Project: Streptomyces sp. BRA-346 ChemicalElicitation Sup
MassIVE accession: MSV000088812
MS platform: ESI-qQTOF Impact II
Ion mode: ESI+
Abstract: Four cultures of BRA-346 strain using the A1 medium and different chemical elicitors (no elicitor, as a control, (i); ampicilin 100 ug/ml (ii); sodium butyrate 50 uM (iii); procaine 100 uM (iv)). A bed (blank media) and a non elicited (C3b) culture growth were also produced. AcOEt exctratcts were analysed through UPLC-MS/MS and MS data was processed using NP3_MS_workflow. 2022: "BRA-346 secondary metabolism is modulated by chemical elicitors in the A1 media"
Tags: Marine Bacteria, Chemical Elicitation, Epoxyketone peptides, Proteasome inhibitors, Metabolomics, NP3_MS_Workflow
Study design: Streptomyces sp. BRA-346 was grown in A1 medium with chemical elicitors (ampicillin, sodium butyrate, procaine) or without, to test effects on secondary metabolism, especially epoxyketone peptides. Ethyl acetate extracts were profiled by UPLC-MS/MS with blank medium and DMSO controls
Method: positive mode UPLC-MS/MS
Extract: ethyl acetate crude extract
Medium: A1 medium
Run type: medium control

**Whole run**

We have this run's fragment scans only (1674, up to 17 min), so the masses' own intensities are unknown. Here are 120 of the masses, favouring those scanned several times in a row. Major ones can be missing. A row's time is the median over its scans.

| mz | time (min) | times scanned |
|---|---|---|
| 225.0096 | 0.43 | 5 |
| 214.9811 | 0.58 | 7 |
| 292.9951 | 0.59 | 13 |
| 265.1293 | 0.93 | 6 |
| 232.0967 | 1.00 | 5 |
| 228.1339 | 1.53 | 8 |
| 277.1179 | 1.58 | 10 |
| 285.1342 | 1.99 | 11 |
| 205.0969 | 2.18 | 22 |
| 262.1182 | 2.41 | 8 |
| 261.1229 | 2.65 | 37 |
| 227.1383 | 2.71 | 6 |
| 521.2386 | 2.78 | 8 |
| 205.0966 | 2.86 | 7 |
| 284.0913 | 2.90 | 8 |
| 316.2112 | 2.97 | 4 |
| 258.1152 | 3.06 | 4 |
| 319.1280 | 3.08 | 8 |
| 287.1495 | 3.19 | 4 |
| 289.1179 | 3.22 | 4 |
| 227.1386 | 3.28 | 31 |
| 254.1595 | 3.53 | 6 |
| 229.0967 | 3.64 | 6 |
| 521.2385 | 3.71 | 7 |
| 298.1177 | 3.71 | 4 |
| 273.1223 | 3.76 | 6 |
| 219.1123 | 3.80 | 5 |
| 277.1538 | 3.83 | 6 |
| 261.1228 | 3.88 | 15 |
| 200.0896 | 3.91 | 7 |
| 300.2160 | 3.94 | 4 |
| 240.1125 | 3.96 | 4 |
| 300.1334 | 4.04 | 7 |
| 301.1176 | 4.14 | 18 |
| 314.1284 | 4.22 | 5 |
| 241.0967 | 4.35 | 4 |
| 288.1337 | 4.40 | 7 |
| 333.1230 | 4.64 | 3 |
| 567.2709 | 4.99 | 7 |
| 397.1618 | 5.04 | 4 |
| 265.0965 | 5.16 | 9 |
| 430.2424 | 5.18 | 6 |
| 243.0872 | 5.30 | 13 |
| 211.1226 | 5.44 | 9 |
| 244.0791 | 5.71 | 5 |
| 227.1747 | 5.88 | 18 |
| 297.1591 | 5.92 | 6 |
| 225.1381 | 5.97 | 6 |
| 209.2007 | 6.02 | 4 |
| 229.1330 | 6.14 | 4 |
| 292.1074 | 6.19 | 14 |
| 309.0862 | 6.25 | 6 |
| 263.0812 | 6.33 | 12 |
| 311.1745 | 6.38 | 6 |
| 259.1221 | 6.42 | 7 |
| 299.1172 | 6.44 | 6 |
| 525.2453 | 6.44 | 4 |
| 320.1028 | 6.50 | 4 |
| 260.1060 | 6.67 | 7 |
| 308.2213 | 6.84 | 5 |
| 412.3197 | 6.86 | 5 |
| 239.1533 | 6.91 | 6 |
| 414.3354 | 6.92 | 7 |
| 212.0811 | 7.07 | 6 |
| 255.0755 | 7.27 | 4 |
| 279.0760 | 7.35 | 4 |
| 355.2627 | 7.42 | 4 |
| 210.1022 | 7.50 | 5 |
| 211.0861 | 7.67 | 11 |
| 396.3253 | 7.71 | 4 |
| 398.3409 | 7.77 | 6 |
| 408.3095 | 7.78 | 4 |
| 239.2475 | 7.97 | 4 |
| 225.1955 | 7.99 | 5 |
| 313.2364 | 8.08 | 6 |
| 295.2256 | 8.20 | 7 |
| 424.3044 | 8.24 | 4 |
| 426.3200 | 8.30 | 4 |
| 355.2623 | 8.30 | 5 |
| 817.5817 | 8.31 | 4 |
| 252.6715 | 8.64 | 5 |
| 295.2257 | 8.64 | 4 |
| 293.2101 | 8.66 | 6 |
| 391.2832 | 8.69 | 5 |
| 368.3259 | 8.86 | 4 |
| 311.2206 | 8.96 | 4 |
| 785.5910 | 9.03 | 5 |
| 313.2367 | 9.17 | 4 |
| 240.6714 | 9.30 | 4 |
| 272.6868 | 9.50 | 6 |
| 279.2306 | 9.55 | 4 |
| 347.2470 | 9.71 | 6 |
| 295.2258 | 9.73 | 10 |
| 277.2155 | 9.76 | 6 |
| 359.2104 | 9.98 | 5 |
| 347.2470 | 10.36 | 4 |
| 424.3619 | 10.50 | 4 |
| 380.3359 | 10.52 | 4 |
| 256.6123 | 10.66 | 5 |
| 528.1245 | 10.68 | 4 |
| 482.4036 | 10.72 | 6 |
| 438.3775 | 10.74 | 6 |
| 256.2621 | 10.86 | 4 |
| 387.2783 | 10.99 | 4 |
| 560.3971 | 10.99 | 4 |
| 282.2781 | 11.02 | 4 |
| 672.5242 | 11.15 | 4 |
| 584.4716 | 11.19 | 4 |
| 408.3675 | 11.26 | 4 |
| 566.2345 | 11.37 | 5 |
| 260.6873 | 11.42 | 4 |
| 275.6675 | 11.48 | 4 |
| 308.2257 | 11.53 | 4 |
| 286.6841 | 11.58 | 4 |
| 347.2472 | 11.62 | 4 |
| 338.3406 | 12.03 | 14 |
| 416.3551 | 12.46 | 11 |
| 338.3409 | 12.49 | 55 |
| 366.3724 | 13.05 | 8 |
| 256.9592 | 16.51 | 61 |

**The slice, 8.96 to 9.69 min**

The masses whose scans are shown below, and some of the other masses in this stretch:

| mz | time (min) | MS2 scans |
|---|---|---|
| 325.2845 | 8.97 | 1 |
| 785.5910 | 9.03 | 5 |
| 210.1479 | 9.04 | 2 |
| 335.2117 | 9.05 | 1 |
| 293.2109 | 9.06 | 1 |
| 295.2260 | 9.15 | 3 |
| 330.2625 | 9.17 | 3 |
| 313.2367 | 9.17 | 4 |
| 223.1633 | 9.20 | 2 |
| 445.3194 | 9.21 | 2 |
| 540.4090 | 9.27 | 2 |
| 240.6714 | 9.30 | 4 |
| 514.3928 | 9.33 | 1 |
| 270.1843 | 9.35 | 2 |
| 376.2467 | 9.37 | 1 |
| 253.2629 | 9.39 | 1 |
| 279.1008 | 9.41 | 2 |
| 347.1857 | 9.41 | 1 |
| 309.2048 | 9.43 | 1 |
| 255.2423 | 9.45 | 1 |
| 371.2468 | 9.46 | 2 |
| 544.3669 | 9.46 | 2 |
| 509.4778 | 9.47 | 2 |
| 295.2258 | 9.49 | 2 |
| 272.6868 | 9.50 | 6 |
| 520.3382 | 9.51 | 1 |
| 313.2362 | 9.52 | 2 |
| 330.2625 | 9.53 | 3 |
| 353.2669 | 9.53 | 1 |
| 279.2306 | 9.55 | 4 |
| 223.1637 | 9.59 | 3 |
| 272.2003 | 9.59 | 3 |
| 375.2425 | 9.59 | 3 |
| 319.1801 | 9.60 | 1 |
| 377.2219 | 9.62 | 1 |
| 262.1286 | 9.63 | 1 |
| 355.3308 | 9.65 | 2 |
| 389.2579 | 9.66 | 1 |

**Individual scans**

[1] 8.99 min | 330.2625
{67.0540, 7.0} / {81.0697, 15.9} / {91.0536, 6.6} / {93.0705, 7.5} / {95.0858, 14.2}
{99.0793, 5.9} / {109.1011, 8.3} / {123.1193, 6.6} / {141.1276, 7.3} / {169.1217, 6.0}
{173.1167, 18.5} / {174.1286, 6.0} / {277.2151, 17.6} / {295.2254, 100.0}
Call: Likely formula C18H32O4 ([M+NH4]+, ion C18H36NO4+). (p = 0.90).
Fragment ions:
  67.0540: C5H7+
  81.0697: C6H9+
  91.0536: C7H7+
  93.0705: C7H9+
  95.0858: C7H11+
  99.0793: C6H11O+
  109.1011: C8H13+
  141.1276: C9H17O+ (loss of C9H19NO3)
  169.1217: C10H17O2+ (loss of C8H19NO2)
  173.1167: C9H17O3+ (loss of C9H19NO)
  277.2151: C18H29O2+ (loss of 2 H2O + NH3)
  295.2254: C18H31O3+ (loss of H2O + NH3)

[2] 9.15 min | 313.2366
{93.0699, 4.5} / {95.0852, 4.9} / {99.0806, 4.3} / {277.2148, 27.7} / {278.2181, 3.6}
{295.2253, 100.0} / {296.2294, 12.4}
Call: Comes out with scan 1, and together they fit one molecule, C18H32O4, as [M+NH4]+ there and [M+H]+ here. So this ion is probably C18H33O4+.
Fragment ions:
  93.0699: C7H9+
  95.0852: C7H11+
  99.0806: C6H11O+
  277.2148: C18H29O2+ (loss of 2 H2O)
  295.2253: C18H31O3+ (loss of H2O)

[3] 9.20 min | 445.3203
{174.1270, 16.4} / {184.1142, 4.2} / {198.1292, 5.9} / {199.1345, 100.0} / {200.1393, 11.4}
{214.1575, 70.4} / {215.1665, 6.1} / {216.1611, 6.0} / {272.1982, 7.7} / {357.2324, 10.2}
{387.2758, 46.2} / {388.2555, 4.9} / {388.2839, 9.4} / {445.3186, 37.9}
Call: Best ion formula, uncertain: C30H41N2O+. (p = 0.56).
Fragment ions:
  174.1270: C12H16N+
  199.1345: C14H17N+•
  214.1575: C15H20N+
  357.2324: C25H29N2+ (loss of C5H12O)
  445.3186: precursor
Ranked candidates for C30H40N2O [M+H]+:
  Cc1cccc(NC23Nc4cccc(C)c4C2(C)CCC3(C)C)c1C1(C)CCC(C)(C)C1=O: 0.13
  Cc1ccc(C2(C)CCC(C)(C)C2=O)c(NC23Nc4cc(C)ccc4C2(C)CCC3(C)C)c1: 0.05
  something else: 0.82

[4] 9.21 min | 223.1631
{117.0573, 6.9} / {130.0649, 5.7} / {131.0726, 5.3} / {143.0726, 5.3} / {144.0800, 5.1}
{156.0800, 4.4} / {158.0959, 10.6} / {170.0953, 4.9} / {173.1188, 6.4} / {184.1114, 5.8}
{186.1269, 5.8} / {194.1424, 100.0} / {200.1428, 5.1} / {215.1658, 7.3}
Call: Unassigned.

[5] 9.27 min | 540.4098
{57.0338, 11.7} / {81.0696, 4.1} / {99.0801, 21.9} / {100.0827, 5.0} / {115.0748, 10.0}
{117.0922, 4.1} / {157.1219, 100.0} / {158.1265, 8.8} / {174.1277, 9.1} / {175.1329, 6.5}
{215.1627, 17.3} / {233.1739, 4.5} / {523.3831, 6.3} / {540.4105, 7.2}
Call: Likely formula C27H54O9 ([M+NH4]+, ion C27H58NO9+). (p = 0.94).
Fragment ions:
  57.0338: C3H5O+
  81.0696: C6H9+
  99.0801: C6H11O+
  115.0748: C6H11O2+
  157.1219: C9H17O2+
  174.1277: C12H16N+
  175.1329: C9H19O3+
  215.1627: C12H23O3+
  233.1739: C12H25O4+
  523.3831: C27H55O9+ (loss of NH3)
  540.4105: precursor
Ranked candidates for C27H54O9 [M+NH4]+:
  C=CCOCC(C)OCC(C)OCC(C)OCC(C)OCC(C)OCC(C)OCC(C)OCC(C)O (in silico): 0.20
  something else: 0.80

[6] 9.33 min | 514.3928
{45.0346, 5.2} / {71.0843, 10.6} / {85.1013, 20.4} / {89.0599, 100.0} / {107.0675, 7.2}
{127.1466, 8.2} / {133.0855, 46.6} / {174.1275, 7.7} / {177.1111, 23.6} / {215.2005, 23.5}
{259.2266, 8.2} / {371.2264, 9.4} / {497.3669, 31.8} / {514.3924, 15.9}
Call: [M+NH4]+ of C25H52O9; best candidate, uncertain: CCCCCCCCCOCCOCCOCCOCCOCCOCCOCCOCCO. (p = 0.51).
Fragment ions:
  71.0843: C5H11+
  85.1013: C6H13+
  89.0599: C4H9O2+
  133.0855: C6H13O3+
  174.1275: C12H16N+
  177.1111: C8H17O4+
  215.2005: C13H27O2+
  259.2266: C15H31O3+
  371.2264: C16H35O9+ (loss of C9H21N)
  497.3669: C25H53O9+ (loss of NH3)
  514.3924: precursor
Ranked candidates for C25H52O9 [M+NH4]+:
  CCCCCCCCCOCCOCCOCCOCCOCCOCCOCCOCCO: 0.51
  something else: 0.49

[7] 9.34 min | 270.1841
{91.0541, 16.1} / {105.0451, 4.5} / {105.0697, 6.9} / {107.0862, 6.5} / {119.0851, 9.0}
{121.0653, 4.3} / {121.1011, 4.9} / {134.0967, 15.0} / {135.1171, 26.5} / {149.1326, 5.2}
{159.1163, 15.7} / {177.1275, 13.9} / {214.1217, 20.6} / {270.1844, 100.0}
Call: Likely formula C18H23NO ([M+H]+, ion C18H24NO+). (p = 0.85).
Fragment ions:
  91.0541: C7H7+ (loss of C11H17NO)
  105.0697: C8H9+ (loss of C10H15NO)
  107.0862: C8H11+ (loss of C10H13NO)
  119.0851: C9H11+ (loss of C9H13NO)
  121.0653: C8H9O+ (loss of C10H15N)
  121.1011: C9H13+ (loss of C9H11NO)
  134.0967: C9H12N+ (loss of C9H12O)
  135.1171: C10H15+ (loss of C8H9NO)
  149.1326: C11H17+ (loss of C7H7NO)
  159.1163: C12H15+ (loss of C6H9NO)
  177.1275: C12H17O+ (loss of C6H7N)
  214.1217: C14H16NO+ (loss of C4H8)
  270.1844: precursor

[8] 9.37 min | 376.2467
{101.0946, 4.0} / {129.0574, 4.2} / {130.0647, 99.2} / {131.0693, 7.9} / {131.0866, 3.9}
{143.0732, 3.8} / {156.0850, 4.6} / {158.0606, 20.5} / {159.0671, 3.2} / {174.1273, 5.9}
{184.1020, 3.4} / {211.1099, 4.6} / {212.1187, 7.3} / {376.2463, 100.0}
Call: Best ion formula, uncertain: C22H34NO4+. (p = 0.66).
Fragment ions:
  130.0647: C9H8N+
  158.0606: C10H8NO+
  174.1273: C12H16N+
  376.2463: precursor

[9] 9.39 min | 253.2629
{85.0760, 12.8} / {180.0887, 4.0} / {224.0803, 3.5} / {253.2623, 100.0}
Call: Best ion formula, uncertain: C16H33N2+. (p = 0.90).
Fragment ions:
  85.0760: C4H9N2+ (loss of C12H24)
  253.2623: precursor

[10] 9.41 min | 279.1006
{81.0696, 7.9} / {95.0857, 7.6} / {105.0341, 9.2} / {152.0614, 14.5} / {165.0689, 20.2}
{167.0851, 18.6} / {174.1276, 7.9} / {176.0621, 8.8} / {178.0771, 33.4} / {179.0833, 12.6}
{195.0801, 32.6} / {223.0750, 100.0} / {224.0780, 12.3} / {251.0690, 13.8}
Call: Likely formula C18H14O3 ([M+H]+, ion C18H15O3+). (p = 0.91).
Fragment ions:
  81.0696: C6H9+ (loss of C12H6O3)
  105.0341: C7H5O+ (loss of C11H10O2)
  152.0614: C12H8+•
  165.0689: C13H9+ (loss of C5H6O3)
  167.0851: C13H11+ (loss of C5H4O3)
  178.0771: C14H10+•
  195.0801: C14H11O+ (loss of C4H4O2)
  223.0750: C15H11O2+ (loss of C3H4O)
  251.0690: C16H11O3+ (loss of C2H4)
Ranked candidates for C18H14O3 [M+H]+:
  2-ethoxy-3-phenylnaphthalene-1,4-dione, CCOC1=C(c2ccccc2)C(=O)c2ccccc2C1=O: 0.34
  2-ethoxy-6-phenylnaphthalene-1,4-dione, CCOC1=CC(=O)c2cc(-c3ccccc3)ccc2C1=O: 0.12
  2-(4-ethoxyphenyl)naphthalene-1,4-dione, CCOc1ccc(C2=CC(=O)c3ccccc3C2=O)cc1: 0.05
  2-ethoxy-5-phenylnaphthalene-1,4-dione, CCOC1=CC(=O)c2c(cccc2-c2ccccc2)C1=O: 0.03
  something else: 0.46

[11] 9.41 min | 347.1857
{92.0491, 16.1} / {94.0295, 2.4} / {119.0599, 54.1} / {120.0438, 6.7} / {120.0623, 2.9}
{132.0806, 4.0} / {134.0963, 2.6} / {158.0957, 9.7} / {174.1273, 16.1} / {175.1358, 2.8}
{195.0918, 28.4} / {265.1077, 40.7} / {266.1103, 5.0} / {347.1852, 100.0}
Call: Likely formula C21H22N4O ([M+H]+, ion C21H23N4O+). (p = 0.89).
Fragment ions:
  92.0491: C6H6N+
  94.0295: C5H4NO+
  119.0599: C7H7N2+
  120.0438: C7H6NO+
  132.0806: C9H10N+
  134.0963: C9H12N+
  158.0957: C11H12N+ (loss of C10H11N3O)
  174.1273: C12H16N+ (loss of C9H7N3O)
  195.0918: C13H11N2+ (loss of C8H12N2O)
  265.1077: C15H13N4O+ (loss of C6H10)
  347.1852: precursor

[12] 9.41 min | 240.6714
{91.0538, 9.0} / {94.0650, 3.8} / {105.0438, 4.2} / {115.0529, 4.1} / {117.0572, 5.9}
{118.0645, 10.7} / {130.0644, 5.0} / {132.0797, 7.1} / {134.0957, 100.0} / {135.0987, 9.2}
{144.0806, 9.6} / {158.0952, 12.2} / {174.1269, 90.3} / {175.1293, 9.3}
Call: Not annotated.

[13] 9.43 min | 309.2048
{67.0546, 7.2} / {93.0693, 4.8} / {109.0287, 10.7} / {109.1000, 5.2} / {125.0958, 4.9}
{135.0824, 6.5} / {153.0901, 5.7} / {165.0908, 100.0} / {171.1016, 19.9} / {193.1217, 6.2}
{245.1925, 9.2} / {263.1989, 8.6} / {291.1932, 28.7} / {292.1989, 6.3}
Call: A weak lead: FA 18:4;O2, C18H28O4, [M+H]+. (p = 0.56).
Fragment ions:
  67.0546: C5H7+
  93.0693: C7H9+
  109.0287: C6H5O2+
  109.1000: C8H13+
  125.0958: C8H13O+ (loss of C10H16O3)
  153.0901: C9H13O2+ (loss of C9H16O2)
  165.0908: C10H13O2+ (loss of C8H16O2)
  171.1016: C9H15O3+ (loss of C9H14O)
  193.1217: C12H17O2+ (loss of C6H12O2)
  263.1989: C17H27O2+ (loss of CH2O2)

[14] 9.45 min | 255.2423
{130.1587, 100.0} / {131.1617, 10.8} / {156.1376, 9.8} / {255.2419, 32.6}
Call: Likely formula C15H30N2O ([M+H]+, ion C15H31N2O+). (p = 0.99).
Fragment ions:
  130.1587: C8H20N+ (loss of C7H11NO)
  156.1376: C9H18NO+ (loss of C6H13N)
  255.2419: precursor
Ranked candidates for C15H30N2O [M+H]+:
  1,1-dibutyl-3-cyclohexylurea, CCCCN(CCCC)C(=O)NC1CCCCC1: 0.32
  3-cyclohexyl-1,1-bis(2-methylpropyl)urea, CC(C)CN(CC(C)C)C(=O)NC1CCCCC1: 0.17
  something else: 0.51

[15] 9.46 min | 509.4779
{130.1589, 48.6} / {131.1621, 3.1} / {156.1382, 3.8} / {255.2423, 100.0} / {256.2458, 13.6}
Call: Comes out with scan 14, and the two masses fit one molecule, C15H30N2O, as [M+H]+ there and [2M+H]+ here. That would make the ion C30H61N4O2+.
Fragment ions:
  130.1589: C8H20N+
  255.2423: C15H31N2O+

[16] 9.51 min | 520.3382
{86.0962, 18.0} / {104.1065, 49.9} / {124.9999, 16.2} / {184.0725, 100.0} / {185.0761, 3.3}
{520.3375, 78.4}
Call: Level 3: LPC 18:2 | C26H50NO7P | [M+H]+. The chain is known only by its carbons and double bonds.
Fragment ions:
  86.0962: C5H12N+
  104.1065: C5H14NO+
  124.9999: C2H6O4P+
  184.0725: C5H15NO4P+
  520.3375: precursor

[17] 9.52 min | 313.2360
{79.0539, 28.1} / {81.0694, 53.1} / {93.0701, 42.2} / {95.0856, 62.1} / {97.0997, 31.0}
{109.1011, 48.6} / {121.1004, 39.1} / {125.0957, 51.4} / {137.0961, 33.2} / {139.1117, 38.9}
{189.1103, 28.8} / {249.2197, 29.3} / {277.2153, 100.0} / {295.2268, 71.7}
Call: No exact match. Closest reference: FA 18:2;O3 ([M+H-H2O]+ 311.2217), shifted by +2.0157 (+H2). Ion formula C18H33O4+. The link is tentative.
Fragment ions:
  79.0539: C6H7+
  81.0694: C6H9+
  93.0701: C7H9+
  95.0856: C7H11+
  109.1011: C8H13+
  121.1004: C9H13+ (loss of C9H20O4)
  125.0957: C8H13O+ (loss of C10H20O3)
  137.0961: C9H13O+ (loss of C9H20O3)
  139.1117: C9H15O+ (loss of C9H18O3)
  277.2153: C18H29O2+ (loss of 2 H2O)
  295.2268: C18H31O3+ (loss of H2O)

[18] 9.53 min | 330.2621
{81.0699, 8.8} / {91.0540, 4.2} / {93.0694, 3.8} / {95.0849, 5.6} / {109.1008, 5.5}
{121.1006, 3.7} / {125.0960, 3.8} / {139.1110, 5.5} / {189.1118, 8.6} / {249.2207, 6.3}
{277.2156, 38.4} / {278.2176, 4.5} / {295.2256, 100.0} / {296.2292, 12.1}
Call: Likely formula C18H32O4 ([M+NH4]+, ion C18H36NO4+). (p = 0.96).
Fragment ions:
  81.0699: C6H9+
  91.0540: C7H7+
  95.0849: C7H11+
  109.1008: C8H13+
  139.1110: C9H15O+ (loss of C9H21NO3)
  189.1118: C9H17O4+ (loss of C9H19N)
  249.2207: C17H29O+
  277.2156: C18H29O2+ (loss of 2 H2O + NH3)
  295.2256: C18H31O3+ (loss of H2O + NH3)
Ranked candidates for C18H32O4 [M+NH4]+:
  10,13-dioxooctadecanoic acid, CCCCCC(=O)CCC(=O)CCCCCCCCC(=O)O: 0.32
  CCCCCC1OC1CC1OC1CCCCCCCC(=O)O: 0.06
  something else: 0.62

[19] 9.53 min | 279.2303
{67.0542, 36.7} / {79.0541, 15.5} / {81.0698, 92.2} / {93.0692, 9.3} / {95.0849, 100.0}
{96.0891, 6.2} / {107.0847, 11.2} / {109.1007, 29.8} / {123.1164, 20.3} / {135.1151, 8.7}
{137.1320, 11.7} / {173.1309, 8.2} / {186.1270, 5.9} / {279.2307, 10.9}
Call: Composition C18H31O2+; not identified further. (p = 1.00).
Fragment ions:
  67.0542: C5H7+
  79.0541: C6H7+
  81.0698: C6H9+ (loss of C12H22O2)
  93.0692: C7H9+ (loss of C11H22O2)
  95.0849: C7H11+ (loss of C11H20O2)
  107.0847: C8H11+ (loss of C10H20O2)
  109.1007: C8H13+ (loss of C10H18O2)
  123.1164: C9H15+ (loss of C9H16O2)
  137.1320: C10H17+ (loss of C8H14O2)
  279.2307: precursor

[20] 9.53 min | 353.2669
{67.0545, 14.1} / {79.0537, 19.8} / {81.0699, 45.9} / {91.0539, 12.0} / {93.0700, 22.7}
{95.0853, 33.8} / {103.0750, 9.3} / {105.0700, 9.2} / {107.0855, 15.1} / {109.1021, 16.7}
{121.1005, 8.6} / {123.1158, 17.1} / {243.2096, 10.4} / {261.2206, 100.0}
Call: A weak lead: MG 18:3, C21H36O4, [M+H]+. (p = 0.55).
Fragment ions:
  67.0545: C5H7+
  79.0537: C6H7+
  81.0699: C6H9+
  91.0539: C7H7+
  93.0700: C7H9+
  95.0853: C7H11+
  103.0750: C5H11O2+
  105.0700: C8H9+
  107.0855: C8H11+
  121.1005: C9H13+
  123.1158: C9H15+
  243.2096: C18H27+
  261.2206: C18H29O+ (loss of C3H8O3)

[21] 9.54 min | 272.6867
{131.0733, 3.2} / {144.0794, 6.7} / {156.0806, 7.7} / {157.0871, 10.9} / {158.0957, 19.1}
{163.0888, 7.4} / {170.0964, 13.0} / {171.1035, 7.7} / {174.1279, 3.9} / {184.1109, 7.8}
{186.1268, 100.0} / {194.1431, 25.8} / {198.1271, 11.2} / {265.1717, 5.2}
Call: Not annotated.

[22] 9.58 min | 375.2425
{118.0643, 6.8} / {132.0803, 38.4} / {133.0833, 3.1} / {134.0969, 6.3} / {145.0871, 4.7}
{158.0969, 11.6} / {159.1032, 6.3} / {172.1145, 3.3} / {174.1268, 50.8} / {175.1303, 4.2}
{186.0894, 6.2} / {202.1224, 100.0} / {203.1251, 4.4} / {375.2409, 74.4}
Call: Fragments with one fitting formula: 174.1268 C12H16N+, 132.0803 C9H10N+, 118.0643 C8H8N+.

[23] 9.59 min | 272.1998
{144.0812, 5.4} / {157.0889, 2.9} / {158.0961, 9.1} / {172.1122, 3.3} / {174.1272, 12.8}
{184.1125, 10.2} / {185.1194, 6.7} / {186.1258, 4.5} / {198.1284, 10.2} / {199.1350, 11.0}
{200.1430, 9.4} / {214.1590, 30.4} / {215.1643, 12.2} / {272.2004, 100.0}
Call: Best ion formula, uncertain: C18H26NO+. (p = 0.84).
Fragment ions:
  144.0812: C10H10N+ (loss of C8H16O)
  158.0961: C11H12N+ (loss of C7H14O)
  172.1122: C12H14N+ (loss of C6H12O)
  174.1272: C12H16N+ (loss of C6H10O)
  184.1125: C13H14N+ (loss of C5H12O)
  185.1194: C13H15N+•
  199.1350: C14H17N+•
  200.1430: C14H18N+ (loss of C4H8O)
  214.1590: C15H20N+ (loss of C3H6O)
  272.2004: precursor

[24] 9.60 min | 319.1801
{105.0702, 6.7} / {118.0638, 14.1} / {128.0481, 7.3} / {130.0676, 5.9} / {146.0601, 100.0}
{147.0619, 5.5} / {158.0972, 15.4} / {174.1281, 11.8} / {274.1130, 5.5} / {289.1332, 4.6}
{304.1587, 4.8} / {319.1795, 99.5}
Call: Best ion formula, uncertain: C21H23N2O+. (p = 0.50).
Fragment ions:
  105.0702: C8H9+
  146.0601: C9H8NO+ (loss of C12H15N)
  174.1281: C12H16N+ (loss of C9H7NO)
  289.1332: C19H17N2O+ (loss of C2H6)
  319.1795: precursor

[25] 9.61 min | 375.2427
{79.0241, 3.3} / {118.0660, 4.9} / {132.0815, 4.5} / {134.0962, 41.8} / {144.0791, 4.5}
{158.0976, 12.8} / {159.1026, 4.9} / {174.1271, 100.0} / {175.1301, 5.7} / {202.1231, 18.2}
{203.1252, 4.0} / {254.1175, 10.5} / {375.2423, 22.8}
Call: Fragments with one fitting formula: 174.1271 C12H16N+, 134.0962 C9H12N+.

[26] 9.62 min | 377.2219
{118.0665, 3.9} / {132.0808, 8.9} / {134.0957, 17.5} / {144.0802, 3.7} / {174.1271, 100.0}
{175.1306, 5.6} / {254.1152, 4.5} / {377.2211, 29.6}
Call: Best ion formula, uncertain: C24H29N2O2+. (p = 0.70).
Fragment ions:
  132.0808: C9H10N+
  134.0957: C9H12N+
  174.1271: C12H16N+
  377.2211: precursor

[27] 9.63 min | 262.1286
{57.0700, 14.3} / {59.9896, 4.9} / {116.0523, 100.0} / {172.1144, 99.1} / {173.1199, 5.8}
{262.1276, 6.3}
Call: Likely formula C12H23NOS2 ([M+H]+, ion C12H24NOS2+). (p = 0.85).
Fragment ions:
  57.0700: C4H9+
  59.9896: CH2NS+
  116.0523: C5H10NS+ (loss of C7H14OS)
  172.1144: C9H18NS+ (loss of C3H6OS)
  262.1276: precursor
Ranked candidates for C12H23NOS2 [M+H]+:
  CCCCN(CCCC)C(=S)SCC(C)=O (in silico): 0.15
  CCCCN(CCCC)C(=S)SCC1CO1 (in silico): 0.03
  something else: 0.82

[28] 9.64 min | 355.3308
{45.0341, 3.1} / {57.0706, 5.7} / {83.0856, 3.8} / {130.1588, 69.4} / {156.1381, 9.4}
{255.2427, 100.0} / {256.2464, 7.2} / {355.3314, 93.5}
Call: Composition C21H43N2O2+; not identified further. (p = 0.95).
Fragment ions:
  57.0706: C4H9+
  130.1588: C8H20N+
  156.1381: C9H18NO+ (loss of C12H25NO)
  255.2427: C15H31N2O+ (loss of C6H12O)
  355.3314: precursor

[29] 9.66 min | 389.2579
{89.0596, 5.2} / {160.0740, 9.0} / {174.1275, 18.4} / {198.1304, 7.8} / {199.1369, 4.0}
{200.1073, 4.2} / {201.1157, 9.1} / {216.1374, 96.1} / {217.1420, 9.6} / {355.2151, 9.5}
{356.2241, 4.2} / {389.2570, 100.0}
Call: Best ion formula, uncertain: C26H33N2O+. (p = 0.86).
Fragment ions:
  174.1275: C12H16N+
  200.1073: C13H14NO+ (loss of C13H19N)
  216.1374: C14H18NO+ (loss of C12H15N)
  355.2151: C25H27N2+
  389.2570: precursor

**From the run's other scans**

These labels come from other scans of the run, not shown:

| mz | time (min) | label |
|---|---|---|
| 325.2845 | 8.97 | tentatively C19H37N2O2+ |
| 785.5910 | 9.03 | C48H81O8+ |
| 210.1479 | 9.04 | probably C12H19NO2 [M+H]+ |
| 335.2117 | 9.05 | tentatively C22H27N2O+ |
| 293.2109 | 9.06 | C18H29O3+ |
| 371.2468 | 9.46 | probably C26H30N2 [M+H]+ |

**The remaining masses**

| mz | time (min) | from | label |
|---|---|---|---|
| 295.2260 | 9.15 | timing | probably [M+H-H2O]+ of the molecule that gives 313.2367 (C18H32O4) |
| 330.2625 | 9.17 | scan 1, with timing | probably [M+NH4]+ of the molecule that gives 313.2367 (C18H32O4) |
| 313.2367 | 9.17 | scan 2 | probably C18H32O4 [M+H]+ |
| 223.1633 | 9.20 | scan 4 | unlabelled |
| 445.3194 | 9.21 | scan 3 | tentatively C30H41N2O+ |
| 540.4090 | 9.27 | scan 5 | probably C27H54O9 [M+NH4]+ |
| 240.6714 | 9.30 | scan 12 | unlabelled |
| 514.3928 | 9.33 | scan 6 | tentatively CCCCCCCCCOCCOCCOCCOCCOCCOCCOCCOCCO, C25H52O9 [M+NH4]+, usually a lab contaminant |
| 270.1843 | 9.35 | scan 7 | probably C18H23NO [M+H]+ |
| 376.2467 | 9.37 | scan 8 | tentatively C22H34NO4+ |
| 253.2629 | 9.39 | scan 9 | tentatively C16H33N2+ |
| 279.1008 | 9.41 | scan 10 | probably C18H14O3 [M+H]+ |
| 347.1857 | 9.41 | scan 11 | probably C21H22N4O [M+H]+ |
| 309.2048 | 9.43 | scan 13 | tentatively FA 18:4;O2, C18H28O4 [M+H]+ |
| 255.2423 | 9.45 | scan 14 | probably C15H30N2O [M+H]+ |
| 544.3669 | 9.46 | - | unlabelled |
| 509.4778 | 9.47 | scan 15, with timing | probably [2M+H]+ of the molecule that gives 255.2423 (C15H30N2O) |
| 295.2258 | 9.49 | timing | probably [M+H-H2O]+ of the molecule that gives 330.2625 (C18H32O4) |
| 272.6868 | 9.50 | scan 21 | unlabelled |
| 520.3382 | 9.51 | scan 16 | LPC 18:2, C26H50NO7P [M+H]+ |
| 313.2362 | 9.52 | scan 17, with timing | probably [M+H]+ of the molecule that gives 330.2625 (C18H32O4) |
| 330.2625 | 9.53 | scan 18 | probably C18H32O4 [M+NH4]+ |
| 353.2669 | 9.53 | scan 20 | tentatively MG 18:3, C21H36O4 [M+H]+ |
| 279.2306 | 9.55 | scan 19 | C18H31O2+ |
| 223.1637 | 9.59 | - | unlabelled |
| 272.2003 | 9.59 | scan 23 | tentatively C18H26NO+ |
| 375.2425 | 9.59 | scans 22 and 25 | unlabelled |
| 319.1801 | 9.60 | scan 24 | tentatively C21H23N2O+ |
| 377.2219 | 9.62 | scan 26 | tentatively C24H29N2O2+ |
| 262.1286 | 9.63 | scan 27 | probably C12H23NOS2 [M+H]+ |
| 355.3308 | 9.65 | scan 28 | C21H43N2O2+ |
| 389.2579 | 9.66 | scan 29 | tentatively C26H33N2O+ |

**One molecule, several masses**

- At 9.17 min, 3 masses probably come from one molecule, C18H32O4: 313.2367 [M+H]+, 330.2625 [M+NH4]+ and 295.2260 [M+H-H2O]+.
- At 9.45 min, 2 masses probably come from one molecule, C15H30N2O: 255.2423 [M+H]+ and 509.4778 [2M+H]+.
- At 9.53 min, 3 masses probably come from one molecule, C18H32O4: 330.2625 [M+NH4]+, 313.2362 [M+H]+ and 295.2258 [M+H-H2O]+.